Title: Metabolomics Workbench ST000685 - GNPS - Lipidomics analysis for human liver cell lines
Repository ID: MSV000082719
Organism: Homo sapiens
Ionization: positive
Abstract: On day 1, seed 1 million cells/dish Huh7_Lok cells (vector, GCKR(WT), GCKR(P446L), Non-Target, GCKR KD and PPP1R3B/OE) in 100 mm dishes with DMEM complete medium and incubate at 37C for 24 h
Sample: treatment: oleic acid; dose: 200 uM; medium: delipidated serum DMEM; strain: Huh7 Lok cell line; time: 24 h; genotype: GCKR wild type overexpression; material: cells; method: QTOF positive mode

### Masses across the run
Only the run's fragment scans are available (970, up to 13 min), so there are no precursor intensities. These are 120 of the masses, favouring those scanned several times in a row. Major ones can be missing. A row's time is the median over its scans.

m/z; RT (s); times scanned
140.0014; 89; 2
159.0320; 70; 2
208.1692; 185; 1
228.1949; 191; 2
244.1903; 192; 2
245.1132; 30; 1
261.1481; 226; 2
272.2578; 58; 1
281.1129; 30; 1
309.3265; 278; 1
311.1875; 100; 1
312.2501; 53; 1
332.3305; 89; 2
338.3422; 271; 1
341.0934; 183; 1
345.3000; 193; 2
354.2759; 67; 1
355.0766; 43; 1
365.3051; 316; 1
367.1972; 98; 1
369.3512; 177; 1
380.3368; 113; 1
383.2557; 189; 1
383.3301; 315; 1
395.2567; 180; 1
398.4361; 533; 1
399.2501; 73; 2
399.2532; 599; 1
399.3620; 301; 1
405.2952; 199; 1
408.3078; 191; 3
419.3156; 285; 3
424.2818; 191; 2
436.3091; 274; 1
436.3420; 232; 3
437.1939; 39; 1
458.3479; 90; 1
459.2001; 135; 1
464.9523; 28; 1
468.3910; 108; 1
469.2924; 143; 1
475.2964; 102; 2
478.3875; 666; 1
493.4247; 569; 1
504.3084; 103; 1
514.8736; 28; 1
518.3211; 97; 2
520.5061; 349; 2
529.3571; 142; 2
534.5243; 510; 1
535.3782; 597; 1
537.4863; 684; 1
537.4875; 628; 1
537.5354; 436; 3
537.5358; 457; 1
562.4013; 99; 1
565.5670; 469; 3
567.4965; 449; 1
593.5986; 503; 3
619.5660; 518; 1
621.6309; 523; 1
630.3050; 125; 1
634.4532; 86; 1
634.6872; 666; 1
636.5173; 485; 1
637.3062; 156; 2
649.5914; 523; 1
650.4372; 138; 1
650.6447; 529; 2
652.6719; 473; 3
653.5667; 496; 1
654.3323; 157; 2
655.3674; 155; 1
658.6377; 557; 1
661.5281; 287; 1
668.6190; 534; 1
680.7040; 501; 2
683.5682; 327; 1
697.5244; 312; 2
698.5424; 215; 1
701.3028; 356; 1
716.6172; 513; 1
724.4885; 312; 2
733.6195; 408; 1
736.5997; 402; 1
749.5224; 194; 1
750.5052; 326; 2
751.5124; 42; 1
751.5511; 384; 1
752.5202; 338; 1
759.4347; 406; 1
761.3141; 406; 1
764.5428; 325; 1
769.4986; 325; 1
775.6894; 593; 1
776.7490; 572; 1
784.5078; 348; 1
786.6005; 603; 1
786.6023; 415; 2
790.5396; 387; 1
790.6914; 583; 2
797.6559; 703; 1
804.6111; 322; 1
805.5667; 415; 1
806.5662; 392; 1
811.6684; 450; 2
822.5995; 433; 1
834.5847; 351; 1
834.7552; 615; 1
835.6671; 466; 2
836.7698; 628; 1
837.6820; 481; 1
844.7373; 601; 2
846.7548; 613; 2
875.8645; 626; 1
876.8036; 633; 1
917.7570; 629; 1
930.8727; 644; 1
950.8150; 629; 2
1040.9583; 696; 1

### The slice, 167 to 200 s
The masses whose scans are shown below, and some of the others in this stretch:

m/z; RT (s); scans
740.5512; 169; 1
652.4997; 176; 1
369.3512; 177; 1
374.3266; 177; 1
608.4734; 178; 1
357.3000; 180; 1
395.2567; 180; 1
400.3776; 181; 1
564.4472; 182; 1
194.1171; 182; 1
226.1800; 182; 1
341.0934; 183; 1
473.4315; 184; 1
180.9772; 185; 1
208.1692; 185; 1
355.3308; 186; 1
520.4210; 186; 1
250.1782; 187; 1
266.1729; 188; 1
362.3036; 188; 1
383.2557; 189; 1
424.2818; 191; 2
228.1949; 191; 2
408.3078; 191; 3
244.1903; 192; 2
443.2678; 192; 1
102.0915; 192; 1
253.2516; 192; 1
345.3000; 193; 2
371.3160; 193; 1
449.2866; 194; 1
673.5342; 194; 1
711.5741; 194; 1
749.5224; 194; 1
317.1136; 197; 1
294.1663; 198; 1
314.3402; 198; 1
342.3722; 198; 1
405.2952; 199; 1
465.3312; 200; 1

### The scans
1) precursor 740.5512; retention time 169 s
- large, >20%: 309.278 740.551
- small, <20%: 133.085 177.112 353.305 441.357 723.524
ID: Likely formula C38H74O12 ([M+NH4]+, ion C38H78NO12+). Class: Fatty Acyls.
Assigned peaks: 309.278 C20H37O2+ | 723.524 C38H75O12+ (NH3 lost) | 740.551 precursor
Structure candidates for C38H74O12 [M+NH4]+, most likely first: CCCCCCCCC=CCCCCCCCC(=O)OCCOCCOCCOCCOCCOCCOCCOCCOCCOCCO (in silico), p=0.19 | something else, p=0.81

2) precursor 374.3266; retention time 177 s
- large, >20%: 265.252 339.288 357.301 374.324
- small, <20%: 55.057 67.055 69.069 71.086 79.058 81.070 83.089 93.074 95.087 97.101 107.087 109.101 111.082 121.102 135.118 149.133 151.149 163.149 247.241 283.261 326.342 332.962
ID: Likely the lipid MG 18:1 (C21H40O4, [M+NH4]+).
Assigned peaks: 69.069 C5H9+ | 81.070 C6H9+ | 135.118 C10H15+ | 149.133 C11H17+ | 247.241 C18H31+ | 265.252 C18H33O+ | 283.261 C18H35O2+ (C3H9NO2 lost) | 339.288 C21H39O3+ (H2O + NH3 lost) | 357.301 C21H41O4+ (NH3 lost) | 374.324 precursor

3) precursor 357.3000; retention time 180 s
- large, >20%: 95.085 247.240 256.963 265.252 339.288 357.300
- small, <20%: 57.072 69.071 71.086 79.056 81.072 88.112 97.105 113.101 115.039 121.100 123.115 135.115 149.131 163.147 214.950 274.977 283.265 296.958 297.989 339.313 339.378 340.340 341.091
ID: Comes out with scan 2, and together they fit one molecule, C21H40O4, as [M+NH4]+ there and [M+H]+ here. So this ion is probably C21H41O4+.

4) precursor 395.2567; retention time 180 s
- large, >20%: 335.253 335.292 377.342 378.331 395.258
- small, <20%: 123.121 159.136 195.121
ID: Appears at about the same time as scan 2, and together they fit one molecule, C21H40O4, as [M+NH4]+ there and [M+K]+ here. So this ion is probably C21H40KO4+.

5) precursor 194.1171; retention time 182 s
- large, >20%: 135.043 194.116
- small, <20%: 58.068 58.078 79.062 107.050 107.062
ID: Tentatively (4-carboxyphenyl)methyl-trimethylazanium, C[N+](C)(C)Cc1ccc(C(=O)O)cc1 or a related isomer (C11H16NO2, [M]+).
Assigned peaks: 107.050 C7H7O+ (C4H9NO lost) | 135.043 C8H7O2+ (C3H9N lost) | 194.116 precursor
Structure candidates for C11H16NO2 [M]+, most likely first: (4-carboxyphenyl)methyl-trimethylazanium, C[N+](C)(C)Cc1ccc(C(=O)O)cc1, p=0.34 | (3-carboxyphenyl)methyl-trimethylazanium, C[N+](C)(C)Cc1cccc(C(=O)O)c1, p=0.06 | something else, p=0.60

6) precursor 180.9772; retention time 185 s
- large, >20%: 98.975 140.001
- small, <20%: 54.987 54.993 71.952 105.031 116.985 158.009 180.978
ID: Likely inorganic or metal-containing ion.

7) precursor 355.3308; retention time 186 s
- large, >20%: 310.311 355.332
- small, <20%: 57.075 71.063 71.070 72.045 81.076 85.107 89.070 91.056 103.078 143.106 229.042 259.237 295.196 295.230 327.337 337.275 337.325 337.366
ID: Ion formula probably C21H43N2O2+. This scan alone may not settle the call.

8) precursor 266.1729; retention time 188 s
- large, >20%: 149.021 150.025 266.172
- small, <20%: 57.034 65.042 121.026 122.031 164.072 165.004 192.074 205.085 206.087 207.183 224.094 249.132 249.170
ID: Composition C13H25NNaO3+; not identified further. This ion alone may not settle the call.

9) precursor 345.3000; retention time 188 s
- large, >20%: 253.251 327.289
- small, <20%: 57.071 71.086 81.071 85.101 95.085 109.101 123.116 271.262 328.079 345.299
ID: Composition C20H41O4+; not identified further. Class: Glycerolipids.
Assigned peaks: 71.086 C5H11+ | 95.085 C7H11+ | 253.251 C17H33O+ (C3H8O3 lost) | 271.262 C17H35O2+ (C3H6O2 lost) | 327.289 C20H39O3+ (H2O lost) | 345.299 precursor

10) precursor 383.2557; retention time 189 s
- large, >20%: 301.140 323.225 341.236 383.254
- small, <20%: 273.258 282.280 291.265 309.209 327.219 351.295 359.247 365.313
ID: Composition C20H40KO4+; not identified further. This ion alone may not settle the call.

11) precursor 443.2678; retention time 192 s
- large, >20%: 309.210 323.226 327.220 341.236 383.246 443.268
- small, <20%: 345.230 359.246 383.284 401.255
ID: Losses from the precursor: C2H4O2 to 383.246. Ranked ion formulas (unconfirmed): C20H45O6P2+, score 0.41.

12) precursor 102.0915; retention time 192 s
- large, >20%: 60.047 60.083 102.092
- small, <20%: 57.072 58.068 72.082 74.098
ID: Ion formula probably C5H12NO+.

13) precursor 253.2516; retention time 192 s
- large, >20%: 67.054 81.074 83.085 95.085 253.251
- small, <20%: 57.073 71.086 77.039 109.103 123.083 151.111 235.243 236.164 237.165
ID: Ion formula probably C17H33O+.
Assigned peaks: 67.054 C5H7+ | 71.086 C5H11+ | 83.085 C6H11+ | 95.085 C7H11+ | 235.243 C17H31+ (H2O lost) | 253.251 precursor
Structure candidates for C17H32O [M+H]+, most likely first: 9-Cycloheptadecen-1-ol, OC1CCCCCCCC=CCCCCCCC1, p=0.07 | 2-[(Z)-dec-2-enyl]-3-pentyloxirane, CCCCCCCC=CCC1OC1CCCCC, p=0.03 | heptadec-1-yn-6-ol, C#CCCCC(O)CCCCCCCCCCC, p=0.03 | something else, p=0.87

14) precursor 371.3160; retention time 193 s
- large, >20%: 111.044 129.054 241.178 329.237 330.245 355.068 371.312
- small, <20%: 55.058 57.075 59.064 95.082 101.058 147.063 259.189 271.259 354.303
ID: Composition C22H43O4+; not identified further. This scan alone may not settle the call.

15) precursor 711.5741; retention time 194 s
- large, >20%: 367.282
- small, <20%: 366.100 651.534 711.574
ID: A weak lead: MG 17:0, C20H40O4, [2M+Na]+. This ion alone may not settle the call.

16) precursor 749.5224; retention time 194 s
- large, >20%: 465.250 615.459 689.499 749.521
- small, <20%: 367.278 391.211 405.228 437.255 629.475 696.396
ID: Losses from the precursor: C2H4O2 to 689.499. Ranked ion formulas (unconfirmed): C43H73O10+, score 0.19.

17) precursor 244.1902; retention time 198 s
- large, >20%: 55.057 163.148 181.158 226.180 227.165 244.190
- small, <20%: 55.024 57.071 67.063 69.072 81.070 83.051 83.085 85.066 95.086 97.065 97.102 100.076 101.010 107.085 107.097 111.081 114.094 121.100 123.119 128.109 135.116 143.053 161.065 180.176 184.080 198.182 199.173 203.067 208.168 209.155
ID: Composition C13H26NO3+; not identified further. Class: Fatty Acyls.
Assigned peaks: 81.070 C6H9+ | 83.085 C6H11+ | 97.102 C7H13+ | 107.085 C8H11+ | 111.081 C7H11O+ | 121.100 C9H13+ | 135.116 C10H15+ | 163.148 C12H19+ | 181.158 C12H21O+ (CH5NO2 lost) | 208.168 C13H22NO+ (2 H2O lost) | 226.180 C13H24NO2+ (H2O lost) | 227.165 C13H23O3+ (NH3 lost) | 244.190 precursor
Structure candidates for C13H25NO3 [M+H]+, most likely first: 13-amino-13-oxotridecanoic acid, NC(=O)CCCCCCCCCCCC(=O)O (in silico), p=0.11 | something else, p=0.89

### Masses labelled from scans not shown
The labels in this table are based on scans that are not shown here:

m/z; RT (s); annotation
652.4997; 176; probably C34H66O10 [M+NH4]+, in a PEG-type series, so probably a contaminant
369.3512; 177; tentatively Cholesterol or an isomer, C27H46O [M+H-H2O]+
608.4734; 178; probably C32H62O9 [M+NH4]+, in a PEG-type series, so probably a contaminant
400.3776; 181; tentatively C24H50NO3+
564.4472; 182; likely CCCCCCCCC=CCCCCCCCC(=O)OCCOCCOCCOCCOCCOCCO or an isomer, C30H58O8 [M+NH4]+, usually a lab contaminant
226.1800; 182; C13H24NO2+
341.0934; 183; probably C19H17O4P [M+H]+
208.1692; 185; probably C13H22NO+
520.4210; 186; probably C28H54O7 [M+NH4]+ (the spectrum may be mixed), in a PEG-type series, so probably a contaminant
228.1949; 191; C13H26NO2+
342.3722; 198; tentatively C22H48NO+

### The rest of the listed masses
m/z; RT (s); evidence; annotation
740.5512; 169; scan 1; probably C38H74O12 [M+NH4]+, in a PEG-type series, so probably a contaminant
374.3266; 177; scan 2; likely MG 18:1, C21H40O4 [M+NH4]+
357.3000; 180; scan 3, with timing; probably [M+H]+ of the molecule that gives 374.3266 (likely MG 18:1)
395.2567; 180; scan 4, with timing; probably [M+K]+ of the molecule that gives 374.3266 (likely MG 18:1)
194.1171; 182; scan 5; tentatively (4-carboxyphenyl)methyl-trimethylazanium or an isomer, C11H16NO2 [M]+, usually a lab contaminant
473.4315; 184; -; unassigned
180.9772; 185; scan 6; probably an inorganic or metal-containing ion
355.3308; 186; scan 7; tentatively C21H43N2O2+
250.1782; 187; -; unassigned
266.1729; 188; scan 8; probably C13H25NNaO3+
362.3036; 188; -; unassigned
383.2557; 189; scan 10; probably C20H40KO4+
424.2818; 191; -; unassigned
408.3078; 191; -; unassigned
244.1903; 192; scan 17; C13H26NO3+
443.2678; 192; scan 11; unassigned
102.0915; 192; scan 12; tentatively C5H12NO+
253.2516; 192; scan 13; tentatively C17H33O+
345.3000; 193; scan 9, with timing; probably [M+H]+ of the molecule that gives 711.5741 (tentatively MG 17:0)
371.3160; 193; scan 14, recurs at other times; probably C22H43O4+ (perhaps background, or a peak's tail)
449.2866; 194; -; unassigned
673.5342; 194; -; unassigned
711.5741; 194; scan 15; tentatively MG 17:0, C20H40O4 [2M+Na]+
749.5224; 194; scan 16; unassigned
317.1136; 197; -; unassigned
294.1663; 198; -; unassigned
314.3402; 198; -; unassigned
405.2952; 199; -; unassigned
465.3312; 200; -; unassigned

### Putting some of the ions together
- At 177 s, 3 masses probably come from one molecule, likely MG 18:1 (C21H40O4): 374.3266 [M+NH4]+, 357.3000 [M+H]+ and 395.2567 [M+K]+.
- At 194 s, 2 masses probably come from one molecule, tentatively MG 17:0 (C20H40O4): 711.5741 [2M+Na]+ and 345.3000 [M+H]+.